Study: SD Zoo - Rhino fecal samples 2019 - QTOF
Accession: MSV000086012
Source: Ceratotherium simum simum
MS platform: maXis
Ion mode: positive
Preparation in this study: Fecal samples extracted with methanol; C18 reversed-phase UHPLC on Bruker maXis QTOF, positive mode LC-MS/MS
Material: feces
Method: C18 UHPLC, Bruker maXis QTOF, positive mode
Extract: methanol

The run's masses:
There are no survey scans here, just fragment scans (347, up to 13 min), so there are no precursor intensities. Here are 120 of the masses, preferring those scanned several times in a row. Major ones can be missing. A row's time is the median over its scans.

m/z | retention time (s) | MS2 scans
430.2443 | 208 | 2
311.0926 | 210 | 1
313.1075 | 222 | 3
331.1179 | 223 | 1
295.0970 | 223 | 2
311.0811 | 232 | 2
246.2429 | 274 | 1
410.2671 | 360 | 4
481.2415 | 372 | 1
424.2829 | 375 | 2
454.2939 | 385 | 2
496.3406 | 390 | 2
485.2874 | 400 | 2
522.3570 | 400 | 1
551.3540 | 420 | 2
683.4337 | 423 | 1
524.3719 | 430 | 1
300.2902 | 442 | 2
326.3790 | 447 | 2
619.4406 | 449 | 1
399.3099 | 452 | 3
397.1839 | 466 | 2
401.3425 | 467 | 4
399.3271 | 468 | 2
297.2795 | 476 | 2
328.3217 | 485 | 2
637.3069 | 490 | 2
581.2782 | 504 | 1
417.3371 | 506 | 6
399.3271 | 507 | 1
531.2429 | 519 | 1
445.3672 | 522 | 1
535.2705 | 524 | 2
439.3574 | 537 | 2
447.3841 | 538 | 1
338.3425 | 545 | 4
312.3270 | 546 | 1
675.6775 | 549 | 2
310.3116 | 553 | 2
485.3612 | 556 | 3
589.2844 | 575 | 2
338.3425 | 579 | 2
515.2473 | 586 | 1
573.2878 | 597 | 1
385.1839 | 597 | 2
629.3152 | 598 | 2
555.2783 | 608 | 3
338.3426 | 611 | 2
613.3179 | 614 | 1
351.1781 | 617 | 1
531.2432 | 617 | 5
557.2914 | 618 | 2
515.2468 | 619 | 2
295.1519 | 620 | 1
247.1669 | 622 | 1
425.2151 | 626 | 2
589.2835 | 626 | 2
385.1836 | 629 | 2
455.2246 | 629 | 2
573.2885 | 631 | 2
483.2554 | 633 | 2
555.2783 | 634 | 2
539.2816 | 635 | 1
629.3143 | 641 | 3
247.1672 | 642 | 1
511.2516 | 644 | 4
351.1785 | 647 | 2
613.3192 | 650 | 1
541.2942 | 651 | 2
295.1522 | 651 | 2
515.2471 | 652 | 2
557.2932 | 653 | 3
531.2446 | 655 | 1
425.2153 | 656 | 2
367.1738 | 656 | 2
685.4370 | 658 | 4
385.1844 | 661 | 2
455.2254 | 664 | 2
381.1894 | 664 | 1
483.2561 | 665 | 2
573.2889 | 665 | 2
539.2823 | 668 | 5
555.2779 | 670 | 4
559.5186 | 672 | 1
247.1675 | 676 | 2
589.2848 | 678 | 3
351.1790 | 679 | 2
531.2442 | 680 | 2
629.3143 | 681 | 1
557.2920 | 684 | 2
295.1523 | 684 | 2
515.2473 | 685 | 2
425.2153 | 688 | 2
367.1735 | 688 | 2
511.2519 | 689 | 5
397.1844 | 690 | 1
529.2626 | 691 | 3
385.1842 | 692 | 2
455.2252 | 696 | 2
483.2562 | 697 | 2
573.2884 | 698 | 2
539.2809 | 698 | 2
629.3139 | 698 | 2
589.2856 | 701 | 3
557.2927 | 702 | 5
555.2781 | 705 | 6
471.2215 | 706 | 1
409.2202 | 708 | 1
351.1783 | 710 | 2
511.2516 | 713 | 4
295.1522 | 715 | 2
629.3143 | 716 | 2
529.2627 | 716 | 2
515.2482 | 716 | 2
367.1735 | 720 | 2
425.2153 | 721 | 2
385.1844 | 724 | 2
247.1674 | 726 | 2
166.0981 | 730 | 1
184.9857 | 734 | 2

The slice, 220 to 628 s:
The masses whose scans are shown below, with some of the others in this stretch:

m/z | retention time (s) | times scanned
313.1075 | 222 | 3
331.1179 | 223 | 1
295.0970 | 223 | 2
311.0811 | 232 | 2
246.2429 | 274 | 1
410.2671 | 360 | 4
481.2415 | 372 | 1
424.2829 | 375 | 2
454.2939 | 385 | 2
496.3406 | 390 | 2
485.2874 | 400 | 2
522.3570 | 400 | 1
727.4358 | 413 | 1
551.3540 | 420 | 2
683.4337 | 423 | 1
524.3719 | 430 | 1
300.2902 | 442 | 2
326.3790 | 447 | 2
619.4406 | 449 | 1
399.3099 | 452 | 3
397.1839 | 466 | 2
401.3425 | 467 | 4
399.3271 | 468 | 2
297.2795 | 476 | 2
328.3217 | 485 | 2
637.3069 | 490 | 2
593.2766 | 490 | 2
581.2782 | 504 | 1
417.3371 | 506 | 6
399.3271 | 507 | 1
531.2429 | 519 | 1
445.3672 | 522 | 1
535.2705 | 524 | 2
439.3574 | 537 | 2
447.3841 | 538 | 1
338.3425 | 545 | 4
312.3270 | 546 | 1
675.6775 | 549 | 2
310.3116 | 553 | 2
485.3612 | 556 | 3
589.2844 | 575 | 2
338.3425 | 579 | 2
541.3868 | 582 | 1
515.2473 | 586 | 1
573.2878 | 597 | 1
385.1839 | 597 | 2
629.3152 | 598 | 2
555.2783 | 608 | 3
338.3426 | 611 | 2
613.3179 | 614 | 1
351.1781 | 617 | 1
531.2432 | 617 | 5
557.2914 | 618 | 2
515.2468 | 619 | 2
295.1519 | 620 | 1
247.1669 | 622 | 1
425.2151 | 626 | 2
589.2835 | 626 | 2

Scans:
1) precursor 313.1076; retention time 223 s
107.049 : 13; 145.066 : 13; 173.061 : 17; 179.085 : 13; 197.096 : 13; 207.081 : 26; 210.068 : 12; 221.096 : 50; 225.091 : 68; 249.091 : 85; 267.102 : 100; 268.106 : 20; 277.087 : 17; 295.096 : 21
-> C18H17O5+; most likely C18H16O5 as [M+H]+. No structure assigned.
Peak assignments:
  m/z 107.049 C7H7O+
  m/z 145.066 C10H9O+ (C8H8O4 lost)
  m/z 173.061 C11H9O2+ (C7H8O3 lost)
  m/z 179.085 C14H11+ (C4H6O5 lost)
  m/z 197.096 C14H13O+ (C4H4O4 lost)
  m/z 207.081 C15H11O+ (C3H6O4 lost)
  m/z 210.068 C14H10O2+•
  m/z 221.096 C16H13O+ (C2H4O4 lost)
  m/z 225.091 C15H13O2+ (C3H4O3 lost)
  m/z 249.091 C17H13O2+ (CH2O2 + H2O lost)
  m/z 267.102 C17H15O3+ (CH2O2 lost)
  m/z 277.087 C18H13O3+ (2 H2O lost)
  m/z 295.096 C18H15O4+ (H2O lost)

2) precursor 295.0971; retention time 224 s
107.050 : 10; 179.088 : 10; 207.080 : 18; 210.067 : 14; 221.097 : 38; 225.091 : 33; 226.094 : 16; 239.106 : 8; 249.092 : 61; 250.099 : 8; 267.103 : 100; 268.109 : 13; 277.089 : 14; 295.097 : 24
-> Appears at about the same time as scan 1, and the two masses fit one molecule, C18H16O5, as [M+H]+ there and [M+H-H2O]+ here. So this ion is probably C18H15O4+.
Peak assignments:
  m/z 207.080 C15H11O+ (C3H4O3 lost)
  m/z 210.067 C14H10O2+•
  m/z 221.097 C16H13O+ (C2H2O3 lost)
  m/z 225.091 C15H13O2+ (C3H2O2 lost)
  m/z 239.106 C16H15O2+ (C2O2 lost)
  m/z 249.092 C17H13O2+ (CH2O2 lost)
  m/z 267.103 C17H15O3+ (CO lost)
  m/z 295.097 C18H15O4+ precursor

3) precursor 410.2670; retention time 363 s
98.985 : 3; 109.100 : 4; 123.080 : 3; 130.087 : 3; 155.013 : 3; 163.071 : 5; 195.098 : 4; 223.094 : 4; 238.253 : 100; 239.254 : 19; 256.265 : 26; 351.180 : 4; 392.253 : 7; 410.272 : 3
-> [M+H]+ of LPE O-14:1, C19H40NO6P.
Peak assignments:
  m/z 109.100 C8H13+
  m/z 238.253 C16H32N+ (C3H9O6P lost)
  m/z 256.265 C16H34NO+ (C3H7O5P lost)

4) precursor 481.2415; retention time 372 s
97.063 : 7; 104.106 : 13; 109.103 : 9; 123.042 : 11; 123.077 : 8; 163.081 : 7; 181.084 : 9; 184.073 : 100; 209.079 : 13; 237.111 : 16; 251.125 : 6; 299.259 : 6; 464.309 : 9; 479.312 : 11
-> Low-mass fragments fit 104.106 C5H14NO+.

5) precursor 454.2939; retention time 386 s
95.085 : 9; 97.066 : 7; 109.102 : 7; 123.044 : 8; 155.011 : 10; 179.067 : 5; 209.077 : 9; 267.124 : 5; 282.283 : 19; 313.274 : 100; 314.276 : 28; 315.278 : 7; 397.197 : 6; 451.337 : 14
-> Level 3: LPE 16:0 | C21H44NO7P | [M+H]+. Branching and the place of the chain on the backbone are not determined.
Peak assignments:
  m/z 95.085 C7H11+
  m/z 109.102 C8H13+
  m/z 155.011 C3H8O5P+
  m/z 313.274 C19H37O3+ (C2H8NO4P lost)

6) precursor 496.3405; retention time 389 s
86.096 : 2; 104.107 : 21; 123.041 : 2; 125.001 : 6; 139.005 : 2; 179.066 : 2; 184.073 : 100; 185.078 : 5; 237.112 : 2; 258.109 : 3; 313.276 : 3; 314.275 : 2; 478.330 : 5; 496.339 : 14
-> Fragments are those of a lysophosphatidylcholine. Mass fits LPC 16:0, C24H50NO7P, as [M+H]+.
Peak assignments:
  m/z 104.107 C5H14NO+
  m/z 125.001 C2H6O4P+
  m/z 184.073 C5H15NO4P+
  m/z 478.330 C24H49NO6P+ (H2O lost)
  m/z 496.339 C24H51NO7P+ precursor

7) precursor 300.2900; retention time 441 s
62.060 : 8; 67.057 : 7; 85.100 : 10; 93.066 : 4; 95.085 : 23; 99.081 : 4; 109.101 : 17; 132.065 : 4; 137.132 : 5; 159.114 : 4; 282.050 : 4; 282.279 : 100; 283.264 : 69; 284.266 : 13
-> Tentative: Palmitoylethanolamide (C18H37NO2, [M+H]+), CCCCCCCCCCCCCCCC(=O)NCCO, or a close isomer. Lipid shorthand: NAE 16:0. Chain, branch and double-bond positions are not determined.
Peak assignments:
  m/z 62.060 C2H8NO+
  m/z 282.279 C18H36NO+ (H2O lost)
  m/z 283.264 C18H35O2+ (NH3 lost)

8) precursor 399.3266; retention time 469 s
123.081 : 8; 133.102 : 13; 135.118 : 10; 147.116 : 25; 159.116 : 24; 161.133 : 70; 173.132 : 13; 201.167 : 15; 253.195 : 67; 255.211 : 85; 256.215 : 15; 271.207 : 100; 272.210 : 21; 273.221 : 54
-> Best ion formula, uncertain: C27H43O2+.
Peak assignments:
  m/z 123.081 C8H11O+
  m/z 133.102 C10H13+
  m/z 135.118 C10H15+
  m/z 147.116 C11H15+
  m/z 159.116 C12H15+
  m/z 161.133 C12H17+
  m/z 173.132 C13H17+
  m/z 253.195 C19H25+ (C8H18O2 lost)
  m/z 255.211 C19H27+ (C8H16O2 lost)
  m/z 271.207 C19H27O+ (C8H16O lost)
  m/z 273.221 C19H29O+ (C8H14O lost)

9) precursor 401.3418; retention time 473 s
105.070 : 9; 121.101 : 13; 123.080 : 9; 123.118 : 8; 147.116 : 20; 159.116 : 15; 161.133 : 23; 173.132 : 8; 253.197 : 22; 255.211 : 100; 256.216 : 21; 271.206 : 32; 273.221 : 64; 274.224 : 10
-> C27H45O2+; most likely C27H44O2 as [M+H]+. No structure assigned. Likely class: Steroids and steroid derivatives. This scan alone may not settle the call.
Possible structures (probability):
  C=C(C)CCC1OC2CC3C4CCC5CC(O)CCC5(C)C4CCC3(C)C2C1C as [M+H]+ 0.25
  CC(CO)CCC1OC2CC3C4CCC5CC(O)CCC5(C)C4CCC3(C)C2C1C as [M+H-H2O]+ 0.05
  CC(CO)CCC1OC2CC3C4CC=C5CCCCC5(C)C4CCC3(C)C2C1C as [M+H]+ 0.05
  Sapogenins, CC1CCC2(OC1)OC1CC3C4CCC5CCCCC5(C)C4CCC3(C)C1C2C as [M+H]+ 0.04
  not listed 0.61
Peak assignments:
  m/z 105.070 C8H9+
  m/z 121.101 C9H13+
  m/z 123.080 C8H11O+
  m/z 123.118 C9H15+
  m/z 147.116 C11H15+
  m/z 161.133 C12H17+
  m/z 173.132 C13H17+
  m/z 255.211 C19H27+ (C8H18O2 lost)
  m/z 271.206 C19H27O+ (C8H18O lost)
  m/z 273.221 C19H29O+ (C8H16O lost)

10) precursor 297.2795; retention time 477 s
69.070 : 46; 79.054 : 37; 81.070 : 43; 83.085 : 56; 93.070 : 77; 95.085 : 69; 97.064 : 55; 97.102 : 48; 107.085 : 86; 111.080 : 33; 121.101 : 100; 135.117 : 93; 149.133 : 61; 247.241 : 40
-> C19H37O2+; most likely C19H36O2 as [M+H]+. No structure assigned.
Peak assignments:
  m/z 69.070 C5H9+
  m/z 79.054 C6H7+
  m/z 81.070 C6H9+
  m/z 83.085 C6H11+
  m/z 93.070 C7H9+
  m/z 95.085 C7H11+
  m/z 97.064 C6H9O+
  m/z 97.102 C7H13+
  m/z 107.085 C8H11+
  m/z 111.080 C7H11O+ (C12H26O lost)
  m/z 121.101 C9H13+
  m/z 135.117 C10H15+
  m/z 149.133 C11H17+
  m/z 247.241 C18H31+

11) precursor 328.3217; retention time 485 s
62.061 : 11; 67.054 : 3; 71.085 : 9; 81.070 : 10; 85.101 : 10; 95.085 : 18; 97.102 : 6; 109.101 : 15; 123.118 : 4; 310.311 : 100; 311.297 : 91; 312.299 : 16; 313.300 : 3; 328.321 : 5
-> [M+H]+ of C20H41NO2; a weak lead is NAE 18:0, CCCCCCCCCCCCCCCCCC(=O)NCCO or something close to it.
Peak assignments:
  m/z 62.061 C2H8NO+
  m/z 71.085 C5H11+
  m/z 81.070 C6H9+
  m/z 85.101 C6H13+
  m/z 95.085 C7H11+
  m/z 97.102 C7H13+
  m/z 109.101 C8H13+
  m/z 123.118 C9H15+
  m/z 310.311 C20H40NO+ (H2O lost)
  m/z 328.321 C20H42NO2+ precursor

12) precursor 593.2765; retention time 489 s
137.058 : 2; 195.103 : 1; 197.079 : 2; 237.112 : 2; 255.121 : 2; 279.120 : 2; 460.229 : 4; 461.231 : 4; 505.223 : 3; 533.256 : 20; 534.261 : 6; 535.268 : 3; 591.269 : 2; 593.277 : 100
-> Mass differences fit C2H4O2 to 533.256, C5H8O4 to 461.231. Formula candidates: C29H46NaO9S+, score 0.11.

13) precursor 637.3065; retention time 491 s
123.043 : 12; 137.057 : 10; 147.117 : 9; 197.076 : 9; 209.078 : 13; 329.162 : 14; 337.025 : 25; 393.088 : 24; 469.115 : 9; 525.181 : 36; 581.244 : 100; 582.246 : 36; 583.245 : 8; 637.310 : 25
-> Mass differences fit C4H8 to 581.244. Low-mass fragments fit 147.117 C11H15+.

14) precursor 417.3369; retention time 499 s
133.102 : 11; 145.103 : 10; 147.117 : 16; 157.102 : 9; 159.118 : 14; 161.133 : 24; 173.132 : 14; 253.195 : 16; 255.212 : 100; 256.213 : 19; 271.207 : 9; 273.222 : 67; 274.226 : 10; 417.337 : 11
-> Formula C27H44O3, ion [M+H]+. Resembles Tigogenin (C1(C)C2C(CC3C4CCC5CC(O)CCC5(C)C4CCC32C)OC12CCC(C)CO2) but not peak for peak; possibly an isomer.
Peak assignments:
  m/z 133.102 C10H13+
  m/z 147.117 C11H15+
  m/z 159.118 C12H15+
  m/z 161.133 C12H17+
  m/z 173.132 C13H17+
  m/z 255.212 C19H27+ (C8H18O3 lost)
  m/z 273.222 C19H29O+ (C8H16O2 lost)
  m/z 417.337 C27H45O3+ precursor

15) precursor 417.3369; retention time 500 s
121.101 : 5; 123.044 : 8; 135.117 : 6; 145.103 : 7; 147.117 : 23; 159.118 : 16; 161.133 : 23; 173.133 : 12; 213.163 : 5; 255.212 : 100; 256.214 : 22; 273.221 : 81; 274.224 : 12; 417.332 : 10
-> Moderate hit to Tigogenin, CC1CCC2(OC1)OC1CC3C4CCC5CC(O)CCC5(C)C4CCC3(C)C1C2C; C27H44O3 as [M+H]+. The formula is firmer than the structure.
Peak assignments:
  m/z 121.101 C9H13+
  m/z 135.117 C10H15+
  m/z 147.117 C11H15+
  m/z 159.118 C12H15+
  m/z 161.133 C12H17+
  m/z 173.133 C13H17+
  m/z 213.163 C16H21+
  m/z 255.212 C19H27+ (C8H18O3 lost)
  m/z 273.221 C19H29O+ (C8H16O2 lost)
  m/z 417.332 C27H45O3+ precursor

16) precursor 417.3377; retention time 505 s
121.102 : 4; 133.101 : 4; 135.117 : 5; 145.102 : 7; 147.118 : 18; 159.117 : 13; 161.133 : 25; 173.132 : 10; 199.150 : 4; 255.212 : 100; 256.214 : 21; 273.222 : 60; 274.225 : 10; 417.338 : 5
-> Level 3: C27H44O3 | [M+H]+ | Tigogenin or isomer | CC1CCC2(OC1)OC1CC3C4CCC5CC(O)CCC5(C)C4CCC3(C)C1C2C.
Peak assignments:
  m/z 121.102 C9H13+
  m/z 133.101 C10H13+
  m/z 135.117 C10H15+
  m/z 145.102 C11H13+
  m/z 147.118 C11H15+
  m/z 159.117 C12H15+
  m/z 161.133 C12H17+
  m/z 173.132 C13H17+
  m/z 255.212 C19H27+ (C8H18O3 lost)
  m/z 273.222 C19H29O+ (C8H16O2 lost)
  m/z 417.338 C27H45O3+ precursor

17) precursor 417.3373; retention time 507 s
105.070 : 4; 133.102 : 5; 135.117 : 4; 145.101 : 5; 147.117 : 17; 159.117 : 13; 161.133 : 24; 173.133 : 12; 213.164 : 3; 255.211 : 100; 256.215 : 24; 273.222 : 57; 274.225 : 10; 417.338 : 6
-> Level 3: C27H44O3 | [M+H]+ | Tigogenin or isomer | CC1CCC2(OC1)OC1CC3C4CCC5CC(O)CCC5(C)C4CCC3(C)C1C2C.
Peak assignments:
  m/z 105.070 C8H9+
  m/z 133.102 C10H13+
  m/z 135.117 C10H15+
  m/z 145.101 C11H13+
  m/z 147.117 C11H15+
  m/z 159.117 C12H15+
  m/z 161.133 C12H17+
  m/z 173.133 C13H17+
  m/z 213.164 C16H21+
  m/z 255.211 C19H27+ (C8H18O3 lost)
  m/z 273.222 C19H29O+ (C8H16O2 lost)
  m/z 417.338 C27H45O3+ precursor

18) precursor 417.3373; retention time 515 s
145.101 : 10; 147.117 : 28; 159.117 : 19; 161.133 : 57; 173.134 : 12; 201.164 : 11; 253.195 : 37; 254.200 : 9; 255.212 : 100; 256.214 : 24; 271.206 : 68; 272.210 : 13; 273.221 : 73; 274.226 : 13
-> Tentative: Tigogenin (C27H44O3, [M+H]+), C1OC2(CCC1C)OC1CC3C4CCC5CC(O)CCC5(C)C4CCC3(C)C1C2C, or a close isomer.
Peak assignments:
  m/z 145.101 C11H13+
  m/z 147.117 C11H15+
  m/z 159.117 C12H15+
  m/z 161.133 C12H17+
  m/z 255.212 C19H27+ (C8H18O3 lost)
  m/z 273.221 C19H29O+ (C8H16O2 lost)

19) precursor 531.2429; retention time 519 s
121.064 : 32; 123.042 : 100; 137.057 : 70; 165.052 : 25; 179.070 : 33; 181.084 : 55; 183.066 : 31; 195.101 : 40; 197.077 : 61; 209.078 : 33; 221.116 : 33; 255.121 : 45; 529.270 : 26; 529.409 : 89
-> Best ion formula, uncertain: C25H39O12+. This scan alone may not settle the call. Some main peaks are unassigned, so the spectrum may be mixed.

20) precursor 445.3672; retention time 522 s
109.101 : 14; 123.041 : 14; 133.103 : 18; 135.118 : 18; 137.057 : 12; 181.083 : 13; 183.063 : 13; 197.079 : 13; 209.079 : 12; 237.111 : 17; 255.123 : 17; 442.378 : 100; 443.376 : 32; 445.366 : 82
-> Best ion formula, uncertain: C29H49O3+. This scan alone may not settle the call. Some main peaks are unassigned, so the spectrum may be mixed.

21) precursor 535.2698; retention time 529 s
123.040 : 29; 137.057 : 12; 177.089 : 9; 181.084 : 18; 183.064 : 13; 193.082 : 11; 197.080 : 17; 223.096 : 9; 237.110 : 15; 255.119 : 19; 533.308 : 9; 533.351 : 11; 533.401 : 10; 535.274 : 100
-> Unassigned.

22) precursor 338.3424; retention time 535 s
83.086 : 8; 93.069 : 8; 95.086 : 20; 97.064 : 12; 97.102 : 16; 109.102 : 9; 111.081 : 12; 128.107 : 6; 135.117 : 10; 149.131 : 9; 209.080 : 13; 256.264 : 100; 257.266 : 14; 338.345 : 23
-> C22H44NO+; most likely C22H43NO as [M+H]+. No structure assigned.
Peak assignments:
  m/z 83.086 C6H11+
  m/z 93.069 C7H9+
  m/z 95.086 C7H11+
  m/z 97.064 C6H9O+
  m/z 97.102 C7H13+
  m/z 109.102 C8H13+
  m/z 111.081 C7H11O+
  m/z 128.107 C7H14NO+
  m/z 135.117 C10H15+
  m/z 149.131 C11H17+
  m/z 256.264 C16H34NO+ (C6H10 lost)
  m/z 338.345 C22H44NO+ precursor

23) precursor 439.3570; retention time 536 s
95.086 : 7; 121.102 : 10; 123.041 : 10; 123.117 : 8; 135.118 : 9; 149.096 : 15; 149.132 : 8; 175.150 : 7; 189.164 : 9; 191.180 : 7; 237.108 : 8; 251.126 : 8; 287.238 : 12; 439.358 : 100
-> C30H47O2+; most likely C30H46O2 as [M+H]+. No structure assigned. Likely class: Prenol lipids.
Possible structures for C30H46O2 [M+H]+ (probability):
  CC1CCC2(C)CCC3(C)C(=CC(=O)C4C5(C)CCC(=O)C(C)(C)C5CCC43C)C2C1C 0.08
  CC1(CO)CCC2(C)CCC3(C)C(=CC(=O)C4C5(C)CC=CC(C)(C)C5CCC43C)C2C1 0.07
  CC1(C)C=C2C3CC(=O)C4C5(C)CCC(=O)C(C)(C)C5CCC4(C)C3(C)CCC2(C)CC1 0.06
  not listed 0.79
Peak assignments:
  m/z 95.086 C7H11+
  m/z 121.102 C9H13+
  m/z 123.117 C9H15+
  m/z 149.096 C10H13O+
  m/z 149.132 C11H17+
  m/z 189.164 C14H21+
  m/z 191.180 C14H23+
  m/z 287.238 C20H31O+ (C10H16O lost)
  m/z 439.358 C30H47O2+ precursor

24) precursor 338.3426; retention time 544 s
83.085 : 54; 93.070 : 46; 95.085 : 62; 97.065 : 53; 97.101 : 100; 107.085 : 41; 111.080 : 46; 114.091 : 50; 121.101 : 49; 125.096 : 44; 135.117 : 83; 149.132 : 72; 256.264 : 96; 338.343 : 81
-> The ion is C22H44NO+.
Peak assignments:
  m/z 83.085 C6H11+
  m/z 93.070 C7H9+
  m/z 95.085 C7H11+
  m/z 97.065 C6H9O+
  m/z 97.101 C7H13+
  m/z 107.085 C8H11+
  m/z 111.080 C7H11O+
  m/z 114.091 C6H12NO+
  m/z 121.101 C9H13+
  m/z 125.096 C8H13O+
  m/z 135.117 C10H15+
  m/z 149.132 C11H17+
  m/z 256.264 C16H34NO+ (C6H10 lost)
  m/z 338.343 C22H44NO+ precursor

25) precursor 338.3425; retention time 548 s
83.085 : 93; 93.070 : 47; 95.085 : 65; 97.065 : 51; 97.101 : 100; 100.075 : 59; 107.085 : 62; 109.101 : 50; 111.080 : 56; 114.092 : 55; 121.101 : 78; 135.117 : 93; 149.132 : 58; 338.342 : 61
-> The ion is C22H44NO+.
Peak assignments:
  m/z 83.085 C6H11+
  m/z 93.070 C7H9+
  m/z 95.085 C7H11+
  m/z 97.065 C6H9O+
  m/z 97.101 C7H13+
  m/z 100.075 C5H10NO+
  m/z 107.085 C8H11+
  m/z 109.101 C8H13+
  m/z 111.080 C7H11O+
  m/z 114.092 C6H12NO+
  m/z 121.101 C9H13+
  m/z 135.117 C10H15+
  m/z 149.132 C11H17+
  m/z 338.342 C22H44NO+ precursor

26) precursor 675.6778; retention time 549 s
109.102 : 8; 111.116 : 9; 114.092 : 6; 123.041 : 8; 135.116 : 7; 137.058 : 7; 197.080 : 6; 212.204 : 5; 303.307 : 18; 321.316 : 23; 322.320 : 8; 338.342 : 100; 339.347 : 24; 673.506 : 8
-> This mass peaks at the same time as that of scan 22, and the two masses fit one molecule, C22H43NO, as [M+H]+ there and [2M+H]+ here. So this ion is probably C44H87N2O2+.
Peak assignments:
  m/z 109.102 C8H13+
  m/z 111.116 C8H15+
  m/z 114.092 C6H12NO+
  m/z 135.116 C10H15+
  m/z 303.307 C22H39+
  m/z 321.316 C22H41O+
  m/z 338.342 C22H44NO+

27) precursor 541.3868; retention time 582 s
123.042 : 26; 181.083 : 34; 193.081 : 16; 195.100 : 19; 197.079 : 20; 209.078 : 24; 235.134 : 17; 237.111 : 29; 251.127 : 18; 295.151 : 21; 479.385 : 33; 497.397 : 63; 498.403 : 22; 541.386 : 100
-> Mass differences fit CO2 to 497.397. Formula candidates: C32H54NaO5+, score 0.08.

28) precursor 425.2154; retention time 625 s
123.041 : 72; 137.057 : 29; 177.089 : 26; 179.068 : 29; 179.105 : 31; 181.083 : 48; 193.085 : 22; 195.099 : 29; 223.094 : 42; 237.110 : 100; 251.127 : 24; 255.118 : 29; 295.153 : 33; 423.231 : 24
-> C20H34NaO8+; most likely C20H34O8 as [M+Na]+. No structure assigned.
Peak assignments:
  m/z 179.105 C9H16NaO2+

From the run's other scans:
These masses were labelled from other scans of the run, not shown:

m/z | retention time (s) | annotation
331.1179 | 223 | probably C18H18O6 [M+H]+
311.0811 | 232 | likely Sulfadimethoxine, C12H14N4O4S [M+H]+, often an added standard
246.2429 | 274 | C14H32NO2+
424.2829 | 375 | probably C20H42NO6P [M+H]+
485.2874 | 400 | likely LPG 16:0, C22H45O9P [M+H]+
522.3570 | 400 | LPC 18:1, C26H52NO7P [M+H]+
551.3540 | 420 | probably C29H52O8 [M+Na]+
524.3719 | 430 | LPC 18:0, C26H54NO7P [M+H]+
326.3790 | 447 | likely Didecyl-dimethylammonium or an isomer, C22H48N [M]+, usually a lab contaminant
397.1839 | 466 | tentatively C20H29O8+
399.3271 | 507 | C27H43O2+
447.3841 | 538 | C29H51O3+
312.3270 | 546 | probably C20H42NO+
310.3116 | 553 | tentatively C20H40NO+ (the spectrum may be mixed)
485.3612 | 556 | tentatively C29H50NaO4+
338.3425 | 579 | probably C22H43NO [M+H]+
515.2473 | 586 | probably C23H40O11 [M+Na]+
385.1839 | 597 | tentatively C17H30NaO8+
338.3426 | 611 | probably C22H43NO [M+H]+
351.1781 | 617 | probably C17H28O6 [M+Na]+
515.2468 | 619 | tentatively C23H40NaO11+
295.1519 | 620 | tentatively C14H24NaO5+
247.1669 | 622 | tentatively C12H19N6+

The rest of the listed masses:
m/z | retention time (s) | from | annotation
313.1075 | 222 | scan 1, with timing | probably [M+H-H2O]+ of the molecule that gives 331.1179 (C18H18O6)
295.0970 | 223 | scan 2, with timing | probably [M+H-2H2O]+ of the molecule that gives 331.1179 (C18H18O6)
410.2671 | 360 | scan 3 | LPE O-14:1, C19H40NO6P [M+H]+
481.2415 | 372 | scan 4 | not assigned
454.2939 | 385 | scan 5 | LPE 16:0, C21H44NO7P [M+H]+
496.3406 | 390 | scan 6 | LPC 16:0, C24H50NO7P [M+H]+
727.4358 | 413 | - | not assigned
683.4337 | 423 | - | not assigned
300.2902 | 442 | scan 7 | tentatively Palmitoylethanolamide or an isomer, C18H37NO2 [M+H]+
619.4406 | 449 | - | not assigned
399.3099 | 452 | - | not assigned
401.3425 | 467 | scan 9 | probably C27H44O2 [M+H]+
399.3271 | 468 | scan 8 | tentatively C27H43O2+
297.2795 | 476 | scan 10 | probably C19H36O2 [M+H]+
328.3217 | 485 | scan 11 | tentatively NAE 18:0 or an isomer, C20H41NO2 [M+H]+
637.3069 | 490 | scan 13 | not assigned
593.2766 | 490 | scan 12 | not assigned
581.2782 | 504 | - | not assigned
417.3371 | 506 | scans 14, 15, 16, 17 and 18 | tentatively Tigogenin or an isomer, C27H44O3 [M+H]+
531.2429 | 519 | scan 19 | tentatively C25H39O12+ (the spectrum may be mixed)
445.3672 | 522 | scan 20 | tentatively C29H49O3+ (the spectrum may be mixed)
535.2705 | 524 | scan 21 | not assigned
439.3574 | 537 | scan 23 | probably C30H46O2 [M+H]+
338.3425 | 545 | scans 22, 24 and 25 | probably C22H43NO [M+H]+
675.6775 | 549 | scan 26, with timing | probably [2M+H]+ of the molecule that gives 338.3425 (C22H43NO)
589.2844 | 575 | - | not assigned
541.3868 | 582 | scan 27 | not assigned
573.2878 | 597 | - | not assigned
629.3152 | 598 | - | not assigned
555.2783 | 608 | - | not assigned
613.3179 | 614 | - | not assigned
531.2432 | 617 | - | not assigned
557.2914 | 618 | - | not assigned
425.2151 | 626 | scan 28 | probably C20H34O8 [M+Na]+
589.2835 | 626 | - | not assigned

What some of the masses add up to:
- At 223 s, 3 masses probably come from one molecule, C18H18O6: 331.1179 [M+H]+, 313.1075 [M+H-H2O]+ and 295.0970 [M+H-2H2O]+.
- At 545 s, 2 masses probably come from one molecule, C22H43NO: 338.3425 [M+H]+ and 675.6775 [2M+H]+.